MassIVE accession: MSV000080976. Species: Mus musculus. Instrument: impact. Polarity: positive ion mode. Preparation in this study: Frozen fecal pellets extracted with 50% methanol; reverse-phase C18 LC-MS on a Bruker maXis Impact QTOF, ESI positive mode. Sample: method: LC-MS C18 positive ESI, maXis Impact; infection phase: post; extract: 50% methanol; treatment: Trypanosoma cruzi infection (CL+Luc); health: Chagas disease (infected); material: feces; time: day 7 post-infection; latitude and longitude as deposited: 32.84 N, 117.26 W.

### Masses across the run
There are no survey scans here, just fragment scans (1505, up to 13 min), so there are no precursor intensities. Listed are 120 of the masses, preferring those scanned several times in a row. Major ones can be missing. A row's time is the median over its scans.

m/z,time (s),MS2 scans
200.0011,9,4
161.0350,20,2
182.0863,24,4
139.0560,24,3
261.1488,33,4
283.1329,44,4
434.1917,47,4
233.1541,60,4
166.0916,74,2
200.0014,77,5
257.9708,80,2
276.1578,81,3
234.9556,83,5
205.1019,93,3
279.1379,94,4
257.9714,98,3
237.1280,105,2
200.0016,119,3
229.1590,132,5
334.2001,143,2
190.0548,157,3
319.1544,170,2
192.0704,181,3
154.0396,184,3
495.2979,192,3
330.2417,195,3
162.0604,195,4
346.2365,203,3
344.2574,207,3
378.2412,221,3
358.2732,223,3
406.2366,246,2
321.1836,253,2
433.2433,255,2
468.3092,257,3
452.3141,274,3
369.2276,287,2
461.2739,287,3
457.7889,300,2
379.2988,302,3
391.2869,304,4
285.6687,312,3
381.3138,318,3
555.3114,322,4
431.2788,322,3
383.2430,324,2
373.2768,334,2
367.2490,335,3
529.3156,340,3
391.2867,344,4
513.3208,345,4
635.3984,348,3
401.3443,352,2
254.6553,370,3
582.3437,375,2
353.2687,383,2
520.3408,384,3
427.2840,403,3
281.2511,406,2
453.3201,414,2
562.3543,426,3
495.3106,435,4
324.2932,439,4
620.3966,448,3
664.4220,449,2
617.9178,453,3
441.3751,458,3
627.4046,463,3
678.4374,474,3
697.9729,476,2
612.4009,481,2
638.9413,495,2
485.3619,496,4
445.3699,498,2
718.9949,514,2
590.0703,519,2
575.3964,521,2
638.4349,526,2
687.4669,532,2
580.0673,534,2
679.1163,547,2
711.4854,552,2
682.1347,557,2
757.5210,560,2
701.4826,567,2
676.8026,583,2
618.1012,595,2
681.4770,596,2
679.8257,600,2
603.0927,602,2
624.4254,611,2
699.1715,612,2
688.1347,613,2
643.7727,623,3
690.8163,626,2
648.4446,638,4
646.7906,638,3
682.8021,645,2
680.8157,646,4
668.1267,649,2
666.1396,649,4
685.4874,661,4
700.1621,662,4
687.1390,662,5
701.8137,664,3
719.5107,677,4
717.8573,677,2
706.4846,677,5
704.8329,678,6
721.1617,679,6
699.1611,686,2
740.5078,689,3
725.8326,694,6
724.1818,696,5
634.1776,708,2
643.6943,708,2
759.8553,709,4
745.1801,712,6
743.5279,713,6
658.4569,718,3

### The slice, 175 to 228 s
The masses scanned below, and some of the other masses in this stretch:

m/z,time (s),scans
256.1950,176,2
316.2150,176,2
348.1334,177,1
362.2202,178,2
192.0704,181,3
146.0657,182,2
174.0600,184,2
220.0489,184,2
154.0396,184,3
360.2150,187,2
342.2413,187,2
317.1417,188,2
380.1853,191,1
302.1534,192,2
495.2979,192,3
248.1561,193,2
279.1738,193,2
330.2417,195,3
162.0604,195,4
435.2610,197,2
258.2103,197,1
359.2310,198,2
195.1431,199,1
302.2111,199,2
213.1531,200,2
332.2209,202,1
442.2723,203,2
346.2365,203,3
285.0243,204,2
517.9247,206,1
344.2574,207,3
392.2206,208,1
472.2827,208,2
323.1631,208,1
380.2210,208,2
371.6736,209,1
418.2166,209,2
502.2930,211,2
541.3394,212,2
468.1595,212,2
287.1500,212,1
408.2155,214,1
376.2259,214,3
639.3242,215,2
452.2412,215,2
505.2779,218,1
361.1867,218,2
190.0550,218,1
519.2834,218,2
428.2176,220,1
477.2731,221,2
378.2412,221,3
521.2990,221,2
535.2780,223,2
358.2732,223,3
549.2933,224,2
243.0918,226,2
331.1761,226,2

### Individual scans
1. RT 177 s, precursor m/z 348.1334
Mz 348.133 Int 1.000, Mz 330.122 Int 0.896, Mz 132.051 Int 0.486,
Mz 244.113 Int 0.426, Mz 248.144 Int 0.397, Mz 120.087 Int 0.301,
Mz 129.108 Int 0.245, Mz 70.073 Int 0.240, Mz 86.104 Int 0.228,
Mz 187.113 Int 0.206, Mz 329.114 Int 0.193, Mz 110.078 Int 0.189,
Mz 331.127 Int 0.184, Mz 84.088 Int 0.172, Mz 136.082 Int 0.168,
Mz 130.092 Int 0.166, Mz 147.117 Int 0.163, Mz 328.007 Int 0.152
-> Formula C18H16F3N3O ([M+H]+), rings plus double bonds: 11. No structure assigned.
Peak formulas, by exact mass: 110.078 = C4H10F2N+ | 129.108 = C8H14F+ | 187.113 = C13H15O+ loss of C5H2F3N3 | 244.113 = C15H15FNO+ loss of C3H2F2N2 | 330.122 = C18H15F3N3+ loss of H2O | 348.133 = C18H17F3N3O+ precursor

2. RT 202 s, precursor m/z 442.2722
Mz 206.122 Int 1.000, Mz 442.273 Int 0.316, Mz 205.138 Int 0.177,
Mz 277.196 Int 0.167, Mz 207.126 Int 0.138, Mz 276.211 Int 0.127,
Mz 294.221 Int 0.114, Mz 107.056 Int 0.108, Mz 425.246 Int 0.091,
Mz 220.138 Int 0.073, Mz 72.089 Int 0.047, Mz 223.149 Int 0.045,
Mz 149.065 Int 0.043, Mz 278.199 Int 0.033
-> Ion formula probably C25H36N3O4+. A better scan would help confirm this. Much of the strong signal is not assigned to this ion.

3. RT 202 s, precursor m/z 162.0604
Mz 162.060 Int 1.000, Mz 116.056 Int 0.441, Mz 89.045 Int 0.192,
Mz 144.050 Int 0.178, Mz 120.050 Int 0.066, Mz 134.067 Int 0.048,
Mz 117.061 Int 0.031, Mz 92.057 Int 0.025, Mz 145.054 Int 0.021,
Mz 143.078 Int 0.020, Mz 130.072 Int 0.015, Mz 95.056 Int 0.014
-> Ion formula probably C6H12NO2S+. A better scan would help confirm this.

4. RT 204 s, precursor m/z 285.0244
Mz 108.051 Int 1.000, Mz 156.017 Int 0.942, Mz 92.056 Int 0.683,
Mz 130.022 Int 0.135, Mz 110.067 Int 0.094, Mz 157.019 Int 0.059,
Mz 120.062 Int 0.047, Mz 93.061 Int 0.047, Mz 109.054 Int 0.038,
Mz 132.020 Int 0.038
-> Ion formula probably C10H10ClN4O2S+. A better scan would help confirm this. Much of the strong signal is not assigned to this ion.

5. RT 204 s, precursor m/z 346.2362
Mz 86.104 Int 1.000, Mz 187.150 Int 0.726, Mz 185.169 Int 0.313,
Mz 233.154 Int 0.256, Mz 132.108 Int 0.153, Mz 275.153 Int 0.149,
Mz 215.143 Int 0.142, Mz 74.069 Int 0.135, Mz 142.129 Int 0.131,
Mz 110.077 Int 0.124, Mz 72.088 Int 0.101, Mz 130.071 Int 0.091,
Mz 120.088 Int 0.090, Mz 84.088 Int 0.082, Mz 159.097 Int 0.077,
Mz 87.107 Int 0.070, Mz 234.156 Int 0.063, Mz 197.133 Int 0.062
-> C16H32N3O5+; most likely C16H31N3O5 as [M+H]+. No structure assigned. Much of the strong signal is not assigned to this ion.

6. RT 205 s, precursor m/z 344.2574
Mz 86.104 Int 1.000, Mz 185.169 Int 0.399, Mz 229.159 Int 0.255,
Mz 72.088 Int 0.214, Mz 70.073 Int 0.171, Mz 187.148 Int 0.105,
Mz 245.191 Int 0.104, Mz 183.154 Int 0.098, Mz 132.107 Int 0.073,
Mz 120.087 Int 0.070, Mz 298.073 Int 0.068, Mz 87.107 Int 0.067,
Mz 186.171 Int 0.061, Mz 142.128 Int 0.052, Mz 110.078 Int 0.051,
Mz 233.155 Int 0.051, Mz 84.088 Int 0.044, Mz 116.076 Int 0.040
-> Ion formula probably C17H34N3O4+. A better scan would help confirm this. Much of the strong signal is not assigned to this ion.

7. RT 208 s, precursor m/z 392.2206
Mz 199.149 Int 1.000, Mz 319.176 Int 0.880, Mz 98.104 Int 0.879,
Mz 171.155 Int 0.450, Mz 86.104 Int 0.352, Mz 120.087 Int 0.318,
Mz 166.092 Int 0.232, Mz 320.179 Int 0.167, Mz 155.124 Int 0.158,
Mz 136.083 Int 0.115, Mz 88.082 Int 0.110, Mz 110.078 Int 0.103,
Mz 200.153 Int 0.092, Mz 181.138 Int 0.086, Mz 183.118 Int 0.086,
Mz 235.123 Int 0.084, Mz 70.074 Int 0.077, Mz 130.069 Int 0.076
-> Ion formula probably C20H30N3O5+. A better scan would help confirm this.

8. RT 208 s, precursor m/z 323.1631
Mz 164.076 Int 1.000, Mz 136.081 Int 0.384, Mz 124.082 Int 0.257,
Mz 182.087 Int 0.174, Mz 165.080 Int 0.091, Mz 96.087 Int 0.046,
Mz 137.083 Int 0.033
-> Ion formula probably C16H23N2O5+. Much of the strong signal is not assigned to this ion.

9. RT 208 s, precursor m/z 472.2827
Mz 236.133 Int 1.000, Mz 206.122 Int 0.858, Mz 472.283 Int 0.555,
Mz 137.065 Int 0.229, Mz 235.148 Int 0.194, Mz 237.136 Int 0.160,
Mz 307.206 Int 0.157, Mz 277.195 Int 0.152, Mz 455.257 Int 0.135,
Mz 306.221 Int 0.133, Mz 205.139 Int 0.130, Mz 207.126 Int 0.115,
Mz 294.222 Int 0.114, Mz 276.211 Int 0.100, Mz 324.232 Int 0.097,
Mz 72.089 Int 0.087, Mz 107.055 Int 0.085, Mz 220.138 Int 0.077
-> Ion formula probably C26H38N3O5+. Estimated probability 0.64.
Peak formulas, by exact mass: 235.148 = C18H19+ | 277.195 = C21H25+ loss of C5H13N3O5 | 455.257 = C26H35N2O5+ loss of NH3 | 472.283 = C26H38N3O5+ precursor
Candidates for C26H37N3O5 [M+H]+, with the chance of each: COc1cc(CCC(=O)NCCCN(CCCCN)C(=O)CCc2ccc(O)cc2)ccc1O (in silico): 7% | COc1cc(CCC(=O)NCCCCNCCCNC(=O)CCc2ccc(O)cc2)ccc1O (in silico): 3% | other: 90%

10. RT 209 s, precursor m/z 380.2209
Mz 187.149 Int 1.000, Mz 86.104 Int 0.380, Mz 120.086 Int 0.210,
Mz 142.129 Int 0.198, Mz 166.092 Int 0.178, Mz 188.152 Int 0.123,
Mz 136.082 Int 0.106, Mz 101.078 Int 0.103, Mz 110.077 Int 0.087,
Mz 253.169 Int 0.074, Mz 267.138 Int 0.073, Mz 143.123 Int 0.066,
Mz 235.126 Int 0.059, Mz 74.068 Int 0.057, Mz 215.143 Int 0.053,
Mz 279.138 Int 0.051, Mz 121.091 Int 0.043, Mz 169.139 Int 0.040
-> C19H30N3O5+; most likely C19H29N3O5 as [M+H]+. No structure assigned.

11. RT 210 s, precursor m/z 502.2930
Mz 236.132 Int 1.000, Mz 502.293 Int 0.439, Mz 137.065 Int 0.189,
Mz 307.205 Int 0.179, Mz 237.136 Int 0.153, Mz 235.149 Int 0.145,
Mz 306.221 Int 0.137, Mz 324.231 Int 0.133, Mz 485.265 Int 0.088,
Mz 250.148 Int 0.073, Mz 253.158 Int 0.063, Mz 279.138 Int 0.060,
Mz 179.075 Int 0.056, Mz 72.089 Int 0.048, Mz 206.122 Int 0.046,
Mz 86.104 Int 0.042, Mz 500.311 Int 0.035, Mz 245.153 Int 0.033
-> Ion formula probably C27H40N3O6+. Estimated probability 0.60.
Peak formulas, by exact mass: 235.149 = C18H19+ | 485.265 = C27H37N2O6+ loss of NH3 | 502.293 = C27H40N3O6+ precursor
Candidates for C27H39N3O6 [M+H]+, with the chance of each: COc1cc(CCC(=O)NCCCN(CCCCN)C(=O)CCc2ccc(O)c(OC)c2)ccc1O (in silico): 9% | COc1cc(CCC(=O)NCCCCNCCCNC(=O)CCc2ccc(O)c(OC)c2)ccc1O (in silico): 4% | other: 87%

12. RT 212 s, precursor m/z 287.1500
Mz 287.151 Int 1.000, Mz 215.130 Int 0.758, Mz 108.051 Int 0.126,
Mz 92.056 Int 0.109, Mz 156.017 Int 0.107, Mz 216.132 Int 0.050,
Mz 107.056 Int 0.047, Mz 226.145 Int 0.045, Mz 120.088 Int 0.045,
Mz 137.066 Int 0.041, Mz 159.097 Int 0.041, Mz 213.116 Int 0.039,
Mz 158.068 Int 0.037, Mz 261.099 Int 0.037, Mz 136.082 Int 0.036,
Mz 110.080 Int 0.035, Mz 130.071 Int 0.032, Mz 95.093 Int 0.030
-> C12H24NaO6+; most likely C12H24O6 as [M+Na]+. No structure assigned. A better scan would help confirm this. Estimated probability 0.83.
Peak formulas, by exact mass: 215.130 = C11H19O4+ | 287.151 = C12H24NaO6+ precursor
Candidates for C12H24O6 [M+Na]+, with the chance of each: 3-[2-[2-(2-propoxyethoxy)ethoxy]ethoxy]propanoic acid, CCCOCCOCCOCCOCCC(=O)O: 39% | other: 61%

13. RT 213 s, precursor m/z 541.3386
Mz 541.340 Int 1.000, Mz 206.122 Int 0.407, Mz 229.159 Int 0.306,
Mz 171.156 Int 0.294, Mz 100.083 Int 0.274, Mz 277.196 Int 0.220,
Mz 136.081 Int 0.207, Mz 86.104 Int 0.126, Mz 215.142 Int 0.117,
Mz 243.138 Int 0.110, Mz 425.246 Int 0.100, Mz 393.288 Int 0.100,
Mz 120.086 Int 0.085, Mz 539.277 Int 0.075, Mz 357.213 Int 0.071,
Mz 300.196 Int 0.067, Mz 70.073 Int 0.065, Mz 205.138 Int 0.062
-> Ion formula probably C30H45N4O5+. A better scan would help confirm this.

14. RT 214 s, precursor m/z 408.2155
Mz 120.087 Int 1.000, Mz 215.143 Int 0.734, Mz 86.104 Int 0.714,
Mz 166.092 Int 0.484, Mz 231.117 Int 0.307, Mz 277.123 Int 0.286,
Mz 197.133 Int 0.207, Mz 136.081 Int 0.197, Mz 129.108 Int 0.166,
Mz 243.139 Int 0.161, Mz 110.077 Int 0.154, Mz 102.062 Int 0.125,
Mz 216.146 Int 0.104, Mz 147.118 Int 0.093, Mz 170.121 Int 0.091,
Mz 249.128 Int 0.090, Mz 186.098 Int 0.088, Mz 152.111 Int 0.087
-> The ion is C20H30N3O6+. A better scan would help confirm this.

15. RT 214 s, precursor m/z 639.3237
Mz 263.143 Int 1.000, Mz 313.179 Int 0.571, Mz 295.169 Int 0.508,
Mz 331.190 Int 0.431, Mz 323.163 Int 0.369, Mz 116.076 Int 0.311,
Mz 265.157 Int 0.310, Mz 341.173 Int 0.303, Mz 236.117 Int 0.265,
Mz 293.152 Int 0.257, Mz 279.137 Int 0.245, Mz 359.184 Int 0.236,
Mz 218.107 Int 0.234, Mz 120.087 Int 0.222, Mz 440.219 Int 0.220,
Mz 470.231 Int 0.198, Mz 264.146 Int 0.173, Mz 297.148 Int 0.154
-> Ion formula probably C30H47N4O11+. Estimated probability 0.64.
Peak formulas, by exact mass: 265.157 = C14H21N2O3+ | 293.152 = C15H21N2O4+ | 323.163 = C16H23N2O5+ | 341.173 = C16H25N2O6+ | 359.184 = C16H27N2O7+
Candidates for C30H46N4O11 [M+H]+, with the chance of each: CC(C)CC(NC(=O)C(NCC(=O)C(O)C(O)C(O)CO)C(C)O)C(=O)NC(Cc1ccccc1)C(=O)N1CCCC1C(=O)O (in silico): 14% | other: 86%

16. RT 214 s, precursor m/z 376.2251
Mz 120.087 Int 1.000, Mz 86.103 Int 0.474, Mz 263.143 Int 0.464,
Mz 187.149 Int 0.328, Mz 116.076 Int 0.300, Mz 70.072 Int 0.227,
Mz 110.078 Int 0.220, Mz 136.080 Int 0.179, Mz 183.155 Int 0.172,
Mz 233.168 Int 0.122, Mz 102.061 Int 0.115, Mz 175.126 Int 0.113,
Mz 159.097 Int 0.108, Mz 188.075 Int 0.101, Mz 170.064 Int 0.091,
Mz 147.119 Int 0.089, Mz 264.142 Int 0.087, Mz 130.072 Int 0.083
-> The ion is C20H30N3O4+. Much of the strong signal is not assigned to this ion.

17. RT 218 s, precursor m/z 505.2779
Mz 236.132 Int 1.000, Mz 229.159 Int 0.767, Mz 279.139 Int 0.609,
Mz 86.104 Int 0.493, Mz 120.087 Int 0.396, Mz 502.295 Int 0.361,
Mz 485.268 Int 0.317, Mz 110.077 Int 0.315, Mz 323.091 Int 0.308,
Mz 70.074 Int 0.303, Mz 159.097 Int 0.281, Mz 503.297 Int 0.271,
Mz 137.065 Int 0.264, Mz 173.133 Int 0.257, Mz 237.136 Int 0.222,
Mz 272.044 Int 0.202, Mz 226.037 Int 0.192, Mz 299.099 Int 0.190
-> Ion formula probably C24H45N2O5S2+. This spectrum alone may not be enough to confirm it. Estimated probability 0.65.
Peak formulas, by exact mass: 137.065 = C5H13O2S+ | 159.097 = C7H15N2S+ | 173.133 = C13H17+ | 226.037 = C10H12NOS2+ | 229.159 = C16H21O+ | 236.132 = C10H22NO3S+ | 272.044 = C11H14NO3S2+ | 279.139 = C11H23N2O4S+

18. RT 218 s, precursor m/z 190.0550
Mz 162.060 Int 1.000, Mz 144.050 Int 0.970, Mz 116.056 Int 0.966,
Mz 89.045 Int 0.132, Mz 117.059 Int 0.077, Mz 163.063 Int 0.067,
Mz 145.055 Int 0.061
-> Likely metal adduct ion. Estimated probability 0.68.

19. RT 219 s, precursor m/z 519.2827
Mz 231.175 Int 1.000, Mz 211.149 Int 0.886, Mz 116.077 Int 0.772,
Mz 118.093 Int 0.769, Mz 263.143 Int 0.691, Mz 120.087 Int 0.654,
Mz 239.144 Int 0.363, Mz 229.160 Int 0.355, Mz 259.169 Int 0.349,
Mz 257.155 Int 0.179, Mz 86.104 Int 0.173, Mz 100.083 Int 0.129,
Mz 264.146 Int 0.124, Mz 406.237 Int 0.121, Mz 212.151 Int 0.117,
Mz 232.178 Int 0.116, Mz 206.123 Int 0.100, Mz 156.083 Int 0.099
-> C26H39N4O7+; most likely C26H38N4O7 as [M+H]+. No structure assigned. A better scan would help confirm this. Estimated probability 0.85.
Peak formulas, by exact mass: 211.149 = C16H19+ | 229.160 = C16H21O+ | 231.175 = C16H23O+ | 239.144 = C17H19O+ | 257.155 = C17H21O2+ | 263.143 = C19H19O+ | 406.237 = C21H32N3O5+ loss of C5H7NO2

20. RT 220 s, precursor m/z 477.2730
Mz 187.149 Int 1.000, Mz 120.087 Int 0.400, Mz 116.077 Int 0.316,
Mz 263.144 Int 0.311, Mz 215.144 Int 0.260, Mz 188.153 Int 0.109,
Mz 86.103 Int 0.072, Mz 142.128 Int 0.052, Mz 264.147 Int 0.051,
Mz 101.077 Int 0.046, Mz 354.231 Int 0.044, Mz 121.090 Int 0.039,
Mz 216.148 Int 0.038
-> C24H37N4O6+; most likely C24H36N4O6 as [M+H]+. No structure assigned. Estimated probability 0.99. Likely class: Polypeptides.
Peak formulas, by exact mass: 187.149 = C14H19+ | 215.144 = C15H19O+ | 354.231 = C19H32NO5+ loss of C5H5N3O
Candidates for C24H36N4O6 [M+H]+, with the chance of each: CCC(C)C(NC(=O)C(N)C(C)O)C(=O)NC(Cc1ccccc1)C(=O)N1CCCC1C(=O)O (in silico): 13% | CC(C)CC(NC(=O)C(N)C(C)O)C(=O)NC(Cc1ccccc1)C(=O)N1CCCC1C(=O)O (in silico): 8% | other: 79%

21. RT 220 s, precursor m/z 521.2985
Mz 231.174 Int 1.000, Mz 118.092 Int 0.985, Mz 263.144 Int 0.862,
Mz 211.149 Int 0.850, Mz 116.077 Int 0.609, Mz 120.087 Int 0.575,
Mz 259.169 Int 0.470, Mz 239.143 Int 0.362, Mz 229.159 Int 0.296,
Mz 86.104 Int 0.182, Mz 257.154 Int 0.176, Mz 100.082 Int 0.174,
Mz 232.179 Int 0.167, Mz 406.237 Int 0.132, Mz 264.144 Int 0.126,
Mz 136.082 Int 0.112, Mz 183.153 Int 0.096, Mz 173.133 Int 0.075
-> Ion formula probably C26H41N4O7+. Estimated probability 0.51.
Peak formulas, by exact mass: 173.133 = C13H17+ | 211.149 = C16H19+ | 229.159 = C16H21O+ | 257.154 = C17H21O2+ | 263.144 = C19H19O+ | 406.237 = C21H32N3O5+ loss of C5H9NO2

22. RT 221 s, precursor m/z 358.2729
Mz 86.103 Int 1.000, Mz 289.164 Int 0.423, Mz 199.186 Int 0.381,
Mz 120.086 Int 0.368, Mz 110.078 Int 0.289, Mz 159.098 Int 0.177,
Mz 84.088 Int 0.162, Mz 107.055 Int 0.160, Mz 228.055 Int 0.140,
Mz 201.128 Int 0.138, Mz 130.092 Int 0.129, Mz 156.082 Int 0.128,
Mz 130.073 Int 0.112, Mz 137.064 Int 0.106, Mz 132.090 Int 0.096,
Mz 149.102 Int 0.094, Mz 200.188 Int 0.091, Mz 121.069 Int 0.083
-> Ion formula probably C18H36N3O4+. A better scan would help confirm this. Much of the strong signal is not assigned to this ion.

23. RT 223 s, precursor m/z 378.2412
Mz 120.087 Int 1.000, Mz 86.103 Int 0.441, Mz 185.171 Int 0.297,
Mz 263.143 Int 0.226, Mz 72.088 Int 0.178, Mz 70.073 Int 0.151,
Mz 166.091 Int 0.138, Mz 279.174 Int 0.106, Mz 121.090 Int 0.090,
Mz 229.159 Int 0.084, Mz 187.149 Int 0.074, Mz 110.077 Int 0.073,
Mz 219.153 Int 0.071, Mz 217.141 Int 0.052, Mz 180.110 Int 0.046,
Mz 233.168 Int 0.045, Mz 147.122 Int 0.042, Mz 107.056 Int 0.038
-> Ion formula probably C20H32N3O4+. Much of the strong signal is not assigned to this ion.

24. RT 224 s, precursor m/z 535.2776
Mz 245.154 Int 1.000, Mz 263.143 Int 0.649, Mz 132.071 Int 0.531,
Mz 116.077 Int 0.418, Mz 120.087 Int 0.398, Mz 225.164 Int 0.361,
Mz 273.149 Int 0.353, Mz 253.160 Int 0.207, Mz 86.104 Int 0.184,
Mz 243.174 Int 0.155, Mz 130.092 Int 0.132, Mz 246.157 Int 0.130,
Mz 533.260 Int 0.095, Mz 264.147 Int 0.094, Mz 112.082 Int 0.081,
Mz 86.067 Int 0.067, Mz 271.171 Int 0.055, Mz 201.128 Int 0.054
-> C26H39N4O8+; most likely C26H38N4O8 as [M+H]+. No structure assigned. Estimated probability 0.93. Likely class: Polypeptides.
Peak formulas, by exact mass: 201.128 = C14H17O+ | 225.164 = C17H21+ | 245.154 = C16H21O2+ | 253.160 = C18H21O+ | 271.171 = C18H23O2+

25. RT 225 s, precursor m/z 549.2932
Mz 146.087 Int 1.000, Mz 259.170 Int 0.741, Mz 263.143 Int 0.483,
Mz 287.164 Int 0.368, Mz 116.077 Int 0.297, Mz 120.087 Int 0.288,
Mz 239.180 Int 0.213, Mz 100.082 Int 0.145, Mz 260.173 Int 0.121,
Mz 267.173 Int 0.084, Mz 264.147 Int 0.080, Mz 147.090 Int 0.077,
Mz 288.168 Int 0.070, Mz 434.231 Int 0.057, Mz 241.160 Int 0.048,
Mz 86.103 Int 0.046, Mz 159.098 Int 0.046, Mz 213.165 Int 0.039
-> Ion formula probably C27H41N4O8+.

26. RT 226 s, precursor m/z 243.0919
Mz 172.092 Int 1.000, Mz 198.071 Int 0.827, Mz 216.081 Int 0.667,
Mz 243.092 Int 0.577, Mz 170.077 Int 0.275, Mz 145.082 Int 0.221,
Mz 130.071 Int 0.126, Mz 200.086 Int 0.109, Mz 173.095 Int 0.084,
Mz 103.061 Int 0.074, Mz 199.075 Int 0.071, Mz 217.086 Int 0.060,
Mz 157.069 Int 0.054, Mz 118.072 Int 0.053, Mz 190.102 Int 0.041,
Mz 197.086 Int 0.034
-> Precursor loses HCN to 216.081, HNCO to 200.086, CH3NO to 198.071. Tentative formulas, best first: C9H15N4O2S+ 0.76. Top candidate: [M+H]+ of C9H14N4O2S. Assuming C9H15N4O2S+: fragment formulas: 216.081 C8H14N3O2S+, 200.086 C8H14N3OS+, 198.071 C8H12N3OS+, 172.092 C7H14N3S+, 170.077 C7H12N3S+, 145.082 C6H13N2S+.

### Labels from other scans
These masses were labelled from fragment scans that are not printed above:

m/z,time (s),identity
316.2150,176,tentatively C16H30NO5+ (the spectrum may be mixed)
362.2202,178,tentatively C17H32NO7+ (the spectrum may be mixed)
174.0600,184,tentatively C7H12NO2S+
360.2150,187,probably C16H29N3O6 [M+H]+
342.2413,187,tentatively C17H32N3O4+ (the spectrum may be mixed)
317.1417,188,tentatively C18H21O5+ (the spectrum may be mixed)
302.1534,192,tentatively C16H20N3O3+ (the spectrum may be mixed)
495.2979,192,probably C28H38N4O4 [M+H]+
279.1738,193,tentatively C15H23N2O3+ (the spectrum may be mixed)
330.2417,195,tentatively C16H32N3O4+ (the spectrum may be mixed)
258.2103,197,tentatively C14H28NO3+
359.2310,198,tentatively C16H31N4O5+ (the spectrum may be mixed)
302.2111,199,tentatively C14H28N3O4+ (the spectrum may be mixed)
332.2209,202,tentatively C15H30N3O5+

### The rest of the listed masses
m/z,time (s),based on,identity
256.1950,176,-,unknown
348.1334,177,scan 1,probably C18H16F3N3O [M+H]+
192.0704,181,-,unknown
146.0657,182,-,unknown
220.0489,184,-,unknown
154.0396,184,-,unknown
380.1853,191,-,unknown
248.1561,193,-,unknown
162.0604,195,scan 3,tentatively C6H12NO2S+
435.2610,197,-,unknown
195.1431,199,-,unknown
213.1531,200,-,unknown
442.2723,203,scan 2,tentatively C25H36N3O4+ (the spectrum may be mixed)
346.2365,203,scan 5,probably C16H31N3O5 [M+H]+ (the spectrum may be mixed)
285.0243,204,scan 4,tentatively C10H10ClN4O2S+ (the spectrum may be mixed)
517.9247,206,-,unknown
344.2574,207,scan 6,tentatively C17H34N3O4+ (the spectrum may be mixed)
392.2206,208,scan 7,tentatively C20H30N3O5+
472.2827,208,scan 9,tentatively C26H38N3O5+
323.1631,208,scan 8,tentatively C16H23N2O5+ (the spectrum may be mixed)
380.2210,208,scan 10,probably C19H29N3O5 [M+H]+
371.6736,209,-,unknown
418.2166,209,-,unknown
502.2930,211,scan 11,tentatively C27H40N3O6+
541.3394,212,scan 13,tentatively C30H45N4O5+
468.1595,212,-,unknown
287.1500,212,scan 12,"probably C12H24O6 [M+Na]+, in a PEG-type series, so probably a contaminant"
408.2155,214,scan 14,probably C20H30N3O6+
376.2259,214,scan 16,probably C20H30N3O4+ (the spectrum may be mixed)
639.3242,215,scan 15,tentatively C30H47N4O11+
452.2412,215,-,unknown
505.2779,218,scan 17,tentatively C24H45N2O5S2+
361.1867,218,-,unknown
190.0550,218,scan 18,probably a metal adduct ion
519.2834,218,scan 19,probably C26H38N4O7 [M+H]+
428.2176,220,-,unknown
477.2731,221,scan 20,probably C24H36N4O6 [M+H]+
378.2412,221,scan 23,tentatively C20H32N3O4+ (the spectrum may be mixed)
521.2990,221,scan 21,tentatively C26H41N4O7+
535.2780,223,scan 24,probably C26H38N4O8 [M+H]+
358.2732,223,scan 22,tentatively C18H36N3O4+ (the spectrum may be mixed)
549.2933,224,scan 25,tentatively C27H41N4O8+
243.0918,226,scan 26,unknown
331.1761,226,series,"likely a PEG-type polymer or detergent, in a series 44.026 Da apart in neutral mass"